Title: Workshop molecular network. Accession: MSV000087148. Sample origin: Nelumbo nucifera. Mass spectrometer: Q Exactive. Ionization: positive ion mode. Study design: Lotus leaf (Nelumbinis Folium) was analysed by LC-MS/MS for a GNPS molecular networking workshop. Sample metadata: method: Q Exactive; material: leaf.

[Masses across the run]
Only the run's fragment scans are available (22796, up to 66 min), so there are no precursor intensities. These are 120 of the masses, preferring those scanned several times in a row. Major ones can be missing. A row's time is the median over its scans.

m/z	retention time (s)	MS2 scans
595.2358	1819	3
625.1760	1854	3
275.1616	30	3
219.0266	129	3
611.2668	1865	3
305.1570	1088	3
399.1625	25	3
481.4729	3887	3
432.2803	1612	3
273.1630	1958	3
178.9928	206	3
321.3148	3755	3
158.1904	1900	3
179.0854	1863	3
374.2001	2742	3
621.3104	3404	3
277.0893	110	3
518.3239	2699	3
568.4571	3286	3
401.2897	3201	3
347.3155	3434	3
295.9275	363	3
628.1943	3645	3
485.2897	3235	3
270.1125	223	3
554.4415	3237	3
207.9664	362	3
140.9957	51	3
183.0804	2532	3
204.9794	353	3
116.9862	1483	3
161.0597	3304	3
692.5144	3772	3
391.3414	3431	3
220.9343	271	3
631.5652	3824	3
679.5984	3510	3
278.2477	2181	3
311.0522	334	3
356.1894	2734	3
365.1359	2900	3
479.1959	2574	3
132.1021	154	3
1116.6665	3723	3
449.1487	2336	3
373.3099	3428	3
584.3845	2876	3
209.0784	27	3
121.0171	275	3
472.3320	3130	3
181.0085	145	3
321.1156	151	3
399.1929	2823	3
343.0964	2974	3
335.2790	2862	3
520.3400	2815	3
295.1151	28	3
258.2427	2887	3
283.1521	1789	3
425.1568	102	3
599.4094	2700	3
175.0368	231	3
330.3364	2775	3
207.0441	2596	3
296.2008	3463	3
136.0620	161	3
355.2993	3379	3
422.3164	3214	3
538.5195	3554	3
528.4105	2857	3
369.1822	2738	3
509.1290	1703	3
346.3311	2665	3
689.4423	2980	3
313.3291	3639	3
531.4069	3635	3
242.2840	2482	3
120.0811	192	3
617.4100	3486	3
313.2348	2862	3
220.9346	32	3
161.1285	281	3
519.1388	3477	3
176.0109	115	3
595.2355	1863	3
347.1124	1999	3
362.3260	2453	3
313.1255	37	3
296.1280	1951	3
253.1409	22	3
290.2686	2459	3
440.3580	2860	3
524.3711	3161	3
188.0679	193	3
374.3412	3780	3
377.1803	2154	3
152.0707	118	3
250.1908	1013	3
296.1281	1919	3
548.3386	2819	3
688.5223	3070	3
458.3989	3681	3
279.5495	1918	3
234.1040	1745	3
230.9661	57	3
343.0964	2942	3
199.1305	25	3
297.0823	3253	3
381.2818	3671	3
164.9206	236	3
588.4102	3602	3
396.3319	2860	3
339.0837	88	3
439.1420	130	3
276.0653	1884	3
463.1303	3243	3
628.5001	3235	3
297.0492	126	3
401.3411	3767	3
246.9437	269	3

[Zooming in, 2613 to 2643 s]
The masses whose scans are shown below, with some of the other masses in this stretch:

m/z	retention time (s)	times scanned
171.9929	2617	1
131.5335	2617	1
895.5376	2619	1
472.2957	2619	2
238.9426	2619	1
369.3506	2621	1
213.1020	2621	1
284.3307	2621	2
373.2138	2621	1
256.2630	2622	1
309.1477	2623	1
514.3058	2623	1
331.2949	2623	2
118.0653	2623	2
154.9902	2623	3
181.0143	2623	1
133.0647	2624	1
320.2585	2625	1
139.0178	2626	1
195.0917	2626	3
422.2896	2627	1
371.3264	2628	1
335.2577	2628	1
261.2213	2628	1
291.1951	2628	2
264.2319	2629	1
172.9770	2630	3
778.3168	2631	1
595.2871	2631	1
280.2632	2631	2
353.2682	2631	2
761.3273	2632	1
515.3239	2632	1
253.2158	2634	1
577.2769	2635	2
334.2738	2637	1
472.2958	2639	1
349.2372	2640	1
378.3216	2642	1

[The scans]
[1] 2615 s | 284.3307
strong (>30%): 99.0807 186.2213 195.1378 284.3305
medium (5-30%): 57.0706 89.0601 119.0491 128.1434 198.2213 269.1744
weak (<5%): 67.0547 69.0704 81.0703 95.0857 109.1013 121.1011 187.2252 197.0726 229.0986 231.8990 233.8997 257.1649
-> Ion formula probably C19H42N+.

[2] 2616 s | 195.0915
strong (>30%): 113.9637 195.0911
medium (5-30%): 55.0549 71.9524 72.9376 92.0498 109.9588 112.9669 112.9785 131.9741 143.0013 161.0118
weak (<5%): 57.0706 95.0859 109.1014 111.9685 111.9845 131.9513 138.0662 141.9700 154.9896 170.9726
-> Likely inorganic or metal-containing ion.

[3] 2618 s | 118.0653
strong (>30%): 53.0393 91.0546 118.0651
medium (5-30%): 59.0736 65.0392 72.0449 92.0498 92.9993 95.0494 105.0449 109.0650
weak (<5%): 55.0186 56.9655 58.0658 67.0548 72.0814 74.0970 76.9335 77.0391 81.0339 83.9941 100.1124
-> The ion is C8H8N+.
Annotated peaks: 118.0651 precursor; 92.0498 C6H6N+; 91.0546 C7H7+; 65.0392 C5H5+; 53.0393 C4H5+

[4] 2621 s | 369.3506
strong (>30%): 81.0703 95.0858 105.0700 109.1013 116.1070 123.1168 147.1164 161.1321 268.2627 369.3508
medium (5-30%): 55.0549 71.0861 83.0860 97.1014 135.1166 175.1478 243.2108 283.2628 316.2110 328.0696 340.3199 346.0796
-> The ion is C27H45+. Likely class: Steroids and steroid derivatives.
Structure candidates, most likely first: Cholesterol, CC(C)CCCC(C)C1CCC2C3CC=C4CC(O)CCC4(C)C3CCC12C as [M+H-H2O]+: 0.05; CC(C)CCCC(C)C1CCC2C3CCC4CC(O)CC(O)C4(C)C3CCC12C as [M+H-2H2O]+: 0.04; 5-beta-cholestan-3-beta,6-beta-diol, CC(C)CCCC(C)C1CCC2C3CC(O)C4CC(O)CCC4(C)C3CCC12C as [M+H-2H2O]+: 0.04; none of these: 0.87
Annotated peaks: 369.3508 precursor; 243.2108 C18H27+; 175.1478 C13H19+; 161.1321 C12H17+; 147.1164 C11H15+; 135.1166 C10H15+; 123.1168 C9H15+; 109.1013 C8H13+; 105.0700 C8H9+; 97.1014 C7H13+; 95.0858 C7H11+; 83.0860 C6H11+; 81.0703 C6H9+; 71.0861 C5H11+; 55.0549 C4H7+

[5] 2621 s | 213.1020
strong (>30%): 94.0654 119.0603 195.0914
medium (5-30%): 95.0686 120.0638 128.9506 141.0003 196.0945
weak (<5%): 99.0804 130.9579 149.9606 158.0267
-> Likely 1,3-Diphenylurea, O=C(Nc1ccccc1)Nc1ccccc1 (C13H12N2O, [M+H]+). Likely class: Benzene and substituted derivatives.
Structure candidates for C13H12N2O [M+H]+, most likely first: 1,3-Diphenylurea, O=C(Nc1ccccc1)Nc1ccccc1: 0.73; none of these: 0.27
Annotated peaks: 195.0914 C13H11N2+; 119.0603 C7H7N2+; 94.0654 C6H8N+

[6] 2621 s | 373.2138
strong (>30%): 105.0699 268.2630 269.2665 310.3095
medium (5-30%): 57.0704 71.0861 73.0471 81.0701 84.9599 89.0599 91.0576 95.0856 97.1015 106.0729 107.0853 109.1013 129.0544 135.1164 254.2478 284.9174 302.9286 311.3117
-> By mass alone: 129.0544 C6H9O3+, 109.1013 C8H13+, 107.0853 C8H11+, 105.0699 C8H9+, 97.1015 C7H13+, 95.0856 C7H11+, 89.0599 C4H9O2+, 81.0701 C6H9+, 71.0861 C5H11+, 57.0704 C4H9+. Formula: undetermined. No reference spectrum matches.

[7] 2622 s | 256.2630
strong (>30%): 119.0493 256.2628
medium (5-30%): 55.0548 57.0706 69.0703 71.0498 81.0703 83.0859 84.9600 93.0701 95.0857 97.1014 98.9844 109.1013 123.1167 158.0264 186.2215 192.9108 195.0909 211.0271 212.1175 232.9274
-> Ion formula probably C16H34NO+.

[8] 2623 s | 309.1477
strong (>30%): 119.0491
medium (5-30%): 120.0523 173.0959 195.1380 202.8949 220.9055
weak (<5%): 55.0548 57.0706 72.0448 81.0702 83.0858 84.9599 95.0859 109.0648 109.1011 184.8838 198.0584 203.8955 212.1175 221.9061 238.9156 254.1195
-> Ion formula probably C20H21O3+.
Annotated peaks: 173.0959 C12H13O+; 119.0491 C8H7O+; 57.0706 C4H9+

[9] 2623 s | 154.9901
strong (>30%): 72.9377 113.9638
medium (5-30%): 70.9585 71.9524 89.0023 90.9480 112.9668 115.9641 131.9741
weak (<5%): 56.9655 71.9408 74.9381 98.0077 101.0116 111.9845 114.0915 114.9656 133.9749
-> Likely inorganic or metal-containing ion.

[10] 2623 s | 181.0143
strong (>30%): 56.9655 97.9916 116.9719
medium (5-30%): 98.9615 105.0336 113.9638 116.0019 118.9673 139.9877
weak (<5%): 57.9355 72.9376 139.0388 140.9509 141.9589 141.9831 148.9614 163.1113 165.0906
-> Likely inorganic or metal-containing ion.

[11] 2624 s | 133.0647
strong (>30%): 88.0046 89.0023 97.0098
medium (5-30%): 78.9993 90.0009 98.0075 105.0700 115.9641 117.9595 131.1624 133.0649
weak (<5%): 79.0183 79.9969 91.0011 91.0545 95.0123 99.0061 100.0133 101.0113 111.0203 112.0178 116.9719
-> Ion formula probably C9H9O+. This spectrum alone may not be enough to confirm it. Some main peaks are unassigned, so the spectrum may be mixed.

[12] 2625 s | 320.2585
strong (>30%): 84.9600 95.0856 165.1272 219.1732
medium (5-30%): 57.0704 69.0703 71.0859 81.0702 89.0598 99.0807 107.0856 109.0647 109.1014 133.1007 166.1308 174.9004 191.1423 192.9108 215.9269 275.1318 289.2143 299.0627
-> The ion is C20H34NO2+.
Annotated peaks: 191.1423 C13H19O+; 165.1272 C11H17O+; 133.1007 C10H13+; 109.1014 C8H13+; 109.0647 C7H9O+; 107.0856 C8H11+; 99.0807 C6H11O+; 95.0856 C7H11+; 81.0702 C6H9+; 71.0859 C5H11+; 69.0703 C5H9+; 57.0704 C4H9+

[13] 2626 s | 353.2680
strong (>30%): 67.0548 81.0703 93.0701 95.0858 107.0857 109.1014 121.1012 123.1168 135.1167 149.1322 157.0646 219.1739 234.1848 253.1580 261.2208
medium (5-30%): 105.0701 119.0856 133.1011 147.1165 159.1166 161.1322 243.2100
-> Lipid MG 18:3 (C21H36O4, [M+H]+); chains and positions are not fixed.
Annotated peaks: 261.2208 C18H29O+; 219.1739 C15H23O+; 161.1322 C12H17+; 159.1166 C12H15+; 157.0646 C11H9O+; 149.1322 C11H17+; 147.1165 C11H15+; 135.1167 C10H15+; 133.1011 C10H13+; 123.1168 C9H15+; 121.1012 C9H13+; 119.0856 C9H11+; 109.1014 C8H13+; 107.0857 C8H11+; 105.0701 C8H9+; 95.0858 C7H11+; 93.0701 C7H9+; 81.0703 C6H9+; 67.0548 C5H7+

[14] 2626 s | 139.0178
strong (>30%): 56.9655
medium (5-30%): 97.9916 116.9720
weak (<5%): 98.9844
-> Likely calcium adduct ion: CaC4H7N2O+.

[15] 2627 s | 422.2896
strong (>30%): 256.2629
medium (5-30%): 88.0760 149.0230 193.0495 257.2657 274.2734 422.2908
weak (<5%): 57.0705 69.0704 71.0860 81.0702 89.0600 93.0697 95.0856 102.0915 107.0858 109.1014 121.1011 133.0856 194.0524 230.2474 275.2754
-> By mass alone: 149.0230 C8H5O3+, 88.0760 C4H10NO+. Formula: undetermined. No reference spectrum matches.

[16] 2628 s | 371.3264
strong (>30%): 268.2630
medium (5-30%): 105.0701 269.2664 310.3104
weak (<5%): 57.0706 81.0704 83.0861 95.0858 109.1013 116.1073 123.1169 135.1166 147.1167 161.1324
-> Formula C21H43N2O3, ion [M]+. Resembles Myristamidopropyl betaine (CCCCCCCCCCCCCC(=O)NCCC[N+](C)(C)CC(=O)O) but not peak for peak; possibly an isomer. Chain, branch and double-bond positions are not determined.
Annotated peaks: 268.2630 C17H34NO+; 123.1169 C9H15+; 109.1013 C8H13+; 95.0858 C7H11+; 83.0861 C6H11+; 81.0704 C6H9+; 57.0706 C4H9+

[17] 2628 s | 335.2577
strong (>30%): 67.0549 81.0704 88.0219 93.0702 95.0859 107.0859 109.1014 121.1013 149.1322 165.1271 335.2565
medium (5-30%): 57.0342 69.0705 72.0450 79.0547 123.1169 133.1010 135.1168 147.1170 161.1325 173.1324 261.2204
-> The ion is C21H35O3+.
Annotated peaks: 335.2565 precursor; 173.1324 C13H17+; 165.1271 C11H17O+; 161.1325 C12H17+; 149.1322 C11H17+; 147.1170 C11H15+; 135.1168 C10H15+; 133.1010 C10H13+; 123.1169 C9H15+; 121.1013 C9H13+; 109.1014 C8H13+; 107.0859 C8H11+; 95.0859 C7H11+; 93.0702 C7H9+; 81.0704 C6H9+; 79.0547 C6H7+; 69.0705 C5H9+; 67.0549 C5H7+; 57.0342 C3H5O+

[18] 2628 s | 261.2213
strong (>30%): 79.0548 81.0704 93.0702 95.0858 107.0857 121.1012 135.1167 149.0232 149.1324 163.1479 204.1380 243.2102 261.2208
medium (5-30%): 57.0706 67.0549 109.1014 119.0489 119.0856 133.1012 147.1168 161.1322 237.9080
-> The ion is C18H29O+.
Annotated peaks: 261.2208 precursor; 243.2102 C18H27+; 163.1479 C12H19+; 161.1322 C12H17+; 149.1324 C11H17+; 147.1168 C11H15+; 135.1167 C10H15+; 133.1012 C10H13+; 121.1012 C9H13+; 119.0856 C9H11+; 119.0489 C8H7O+; 109.1014 C8H13+; 107.0857 C8H11+; 95.0858 C7H11+; 93.0702 C7H9+; 81.0704 C6H9+; 79.0548 C6H7+; 67.0549 C5H7+; 57.0706 C4H9+

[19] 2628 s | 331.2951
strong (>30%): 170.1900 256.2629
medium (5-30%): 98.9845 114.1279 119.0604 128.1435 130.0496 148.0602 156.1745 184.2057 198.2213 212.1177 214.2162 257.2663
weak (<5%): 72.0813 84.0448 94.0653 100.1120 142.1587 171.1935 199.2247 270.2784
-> Precursor loses C2H5NO2 to 256.2629. By mass alone: 170.1900 C11H24N+, 156.1745 C10H22N+, 130.0496 C5H8NO3+, 128.1435 C8H18N+, 119.0604 C7H7N2+, 114.1279 C7H16N+. Formula: undetermined. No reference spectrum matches.

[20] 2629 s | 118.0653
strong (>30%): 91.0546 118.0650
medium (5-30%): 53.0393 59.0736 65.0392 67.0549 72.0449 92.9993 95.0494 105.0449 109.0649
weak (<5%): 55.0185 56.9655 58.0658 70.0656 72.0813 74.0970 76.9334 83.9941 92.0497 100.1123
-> The ion is C8H8N+.
Annotated peaks: 118.0650 precursor; 91.0546 C7H7+; 65.0392 C5H5+; 53.0393 C4H5+

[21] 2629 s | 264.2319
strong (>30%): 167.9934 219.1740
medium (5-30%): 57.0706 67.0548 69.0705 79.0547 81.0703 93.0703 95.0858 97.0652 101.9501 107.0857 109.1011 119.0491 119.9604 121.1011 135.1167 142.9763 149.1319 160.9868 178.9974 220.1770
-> The ion is C17H30NO+. Likely class: Benzene and substituted derivatives.
Annotated peaks: 219.1740 C15H23O+; 149.1319 C11H17+; 135.1167 C10H15+; 121.1011 C9H13+; 119.0491 C8H7O+; 109.1011 C8H13+; 107.0857 C8H11+; 97.0652 C6H9O+; 95.0858 C7H11+; 93.0703 C7H9+; 81.0703 C6H9+; 79.0547 C6H7+; 69.0705 C5H9+; 67.0548 C5H7+; 57.0706 C4H9+

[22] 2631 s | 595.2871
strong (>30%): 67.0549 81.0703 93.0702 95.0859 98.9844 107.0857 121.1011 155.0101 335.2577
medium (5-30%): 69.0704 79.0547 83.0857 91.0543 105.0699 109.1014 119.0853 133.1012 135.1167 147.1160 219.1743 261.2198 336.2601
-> Tentatively the lipid LPI 18:3 (C27H47O12P, [M+H]+).
Annotated peaks: 335.2577 C21H35O3+; 219.1743 C15H23O+; 155.0101 C3H8O5P+; 135.1167 C10H15+; 133.1012 C10H13+; 121.1011 C9H13+; 119.0853 C9H11+; 109.1014 C8H13+; 107.0857 C8H11+; 105.0699 C8H9+; 98.9844 H4O4P+; 95.0859 C7H11+; 93.0702 C7H9+; 91.0543 C7H7+; 83.0857 C6H11+; 81.0703 C6H9+; 79.0547 C6H7+; 69.0704 C5H9+; 67.0549 C5H7+

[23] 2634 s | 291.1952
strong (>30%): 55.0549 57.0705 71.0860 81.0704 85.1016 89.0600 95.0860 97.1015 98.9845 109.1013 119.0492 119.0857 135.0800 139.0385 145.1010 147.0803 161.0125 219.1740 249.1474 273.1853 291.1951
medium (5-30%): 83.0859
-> C18H27O3+; most likely C18H26O3 as [M+H]+. No structure assigned.
Annotated peaks: 291.1951 precursor; 273.1853 C18H25O2+; 219.1740 C15H23O+; 147.0803 C10H11O+; 145.1010 C11H13+; 139.0385 C7H7O3+; 135.0800 C9H11O+; 119.0857 C9H11+; 119.0492 C8H7O+; 109.1013 C8H13+; 97.1015 C7H13+; 95.0860 C7H11+; 85.1016 C6H13+; 83.0859 C6H11+; 81.0704 C6H9+; 71.0860 C5H11+; 57.0705 C4H9+; 55.0549 C4H7+

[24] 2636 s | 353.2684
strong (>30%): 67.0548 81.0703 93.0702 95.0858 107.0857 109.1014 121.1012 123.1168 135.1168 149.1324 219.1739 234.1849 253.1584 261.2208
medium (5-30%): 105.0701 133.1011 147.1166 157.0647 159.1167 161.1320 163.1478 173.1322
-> Lipid MG 18:3 (C21H36O4, [M+H]+); chains and positions are not fixed.
Annotated peaks: 261.2208 C18H29O+; 219.1739 C15H23O+; 173.1322 C13H17+; 163.1478 C12H19+; 161.1320 C12H17+; 159.1167 C12H15+; 157.0647 C11H9O+; 149.1324 C11H17+; 147.1166 C11H15+; 135.1168 C10H15+; 133.1011 C10H13+; 123.1168 C9H15+; 121.1012 C9H13+; 109.1014 C8H13+; 107.0857 C8H11+; 105.0701 C8H9+; 95.0858 C7H11+; 93.0702 C7H9+; 81.0703 C6H9+; 67.0548 C5H7+

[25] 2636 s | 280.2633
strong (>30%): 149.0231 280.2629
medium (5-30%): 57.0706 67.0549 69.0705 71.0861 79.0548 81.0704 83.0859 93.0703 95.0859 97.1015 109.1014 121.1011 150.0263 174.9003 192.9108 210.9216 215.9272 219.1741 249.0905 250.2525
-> C18H34NO+; most likely C18H30O as [M+NH4]+. No structure assigned. Some main peaks are unassigned, so the spectrum may be mixed.

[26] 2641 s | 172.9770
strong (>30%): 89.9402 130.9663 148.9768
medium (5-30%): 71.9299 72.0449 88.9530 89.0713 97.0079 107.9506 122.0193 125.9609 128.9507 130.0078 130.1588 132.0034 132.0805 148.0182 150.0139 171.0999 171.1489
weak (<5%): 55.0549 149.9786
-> Likely inorganic or metal-containing ion.

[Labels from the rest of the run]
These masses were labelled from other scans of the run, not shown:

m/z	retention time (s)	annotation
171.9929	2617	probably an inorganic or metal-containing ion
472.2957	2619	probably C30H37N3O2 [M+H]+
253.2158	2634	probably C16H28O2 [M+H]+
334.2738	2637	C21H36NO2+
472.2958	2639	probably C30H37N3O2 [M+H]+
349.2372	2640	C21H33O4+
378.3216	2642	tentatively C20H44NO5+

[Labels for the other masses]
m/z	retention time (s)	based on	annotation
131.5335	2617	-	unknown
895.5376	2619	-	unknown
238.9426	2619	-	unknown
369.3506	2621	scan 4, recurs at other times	C27H45+ (perhaps background, or a peak's tail)
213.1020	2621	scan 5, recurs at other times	likely 1,3-Diphenylurea, C13H12N2O [M+H]+, usually a lab contaminant (perhaps background, or a peak's tail)
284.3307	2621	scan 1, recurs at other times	tentatively C19H42N+ (perhaps background, or a peak's tail)
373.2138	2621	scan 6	unknown
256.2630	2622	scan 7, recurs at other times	tentatively C16H34NO+ (perhaps background, or a peak's tail)
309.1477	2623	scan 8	tentatively C20H21O3+
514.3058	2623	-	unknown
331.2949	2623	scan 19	unknown
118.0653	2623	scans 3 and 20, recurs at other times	C8H8N+ (perhaps background, or a peak's tail)
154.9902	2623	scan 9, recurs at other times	probably an inorganic or metal-containing ion (perhaps background, or a peak's tail)
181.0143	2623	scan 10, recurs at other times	probably an inorganic or metal-containing ion (perhaps background, or a peak's tail)
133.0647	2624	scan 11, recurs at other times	tentatively C9H9O+ (the spectrum may be mixed) (perhaps background, or a peak's tail)
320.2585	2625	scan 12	C20H34NO2+
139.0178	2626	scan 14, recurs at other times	probably a calcium adduct ion (perhaps background, or a peak's tail)
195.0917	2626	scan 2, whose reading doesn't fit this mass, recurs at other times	unknown (perhaps background, or a peak's tail)
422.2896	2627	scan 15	unknown
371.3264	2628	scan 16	tentatively Myristamidopropyl betaine or an isomer, C21H43N2O3 [M]+, usually a lab contaminant
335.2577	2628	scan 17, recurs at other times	C21H35O3+ (perhaps background, or a peak's tail)
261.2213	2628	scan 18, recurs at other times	C18H29O+ (perhaps background, or a peak's tail)
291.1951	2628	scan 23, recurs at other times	probably C18H26O3 [M+H]+ (perhaps background, or a peak's tail)
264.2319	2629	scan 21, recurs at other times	C17H30NO+ (perhaps background, or a peak's tail)
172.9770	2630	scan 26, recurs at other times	probably an inorganic or metal-containing ion (perhaps background, or a peak's tail)
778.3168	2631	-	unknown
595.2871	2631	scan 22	tentatively LPI 18:3, C27H47O12P [M+H]+
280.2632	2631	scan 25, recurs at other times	probably C18H30O [M+NH4]+ (the spectrum may be mixed) (perhaps background, or a peak's tail)
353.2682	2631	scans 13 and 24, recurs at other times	MG 18:3, C21H36O4 [M+H]+ (perhaps background, or a peak's tail)
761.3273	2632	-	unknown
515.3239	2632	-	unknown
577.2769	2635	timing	probably [M+H-H2O]+ of the molecule that gives 595.2871 (tentatively LPI 18:3)

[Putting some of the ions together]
- At 2631 s, 2 masses probably come from one molecule, tentatively LPI 18:3 (C27H47O12P): 595.2871 [M+H]+ and 577.2769 [M+H-H2O]+.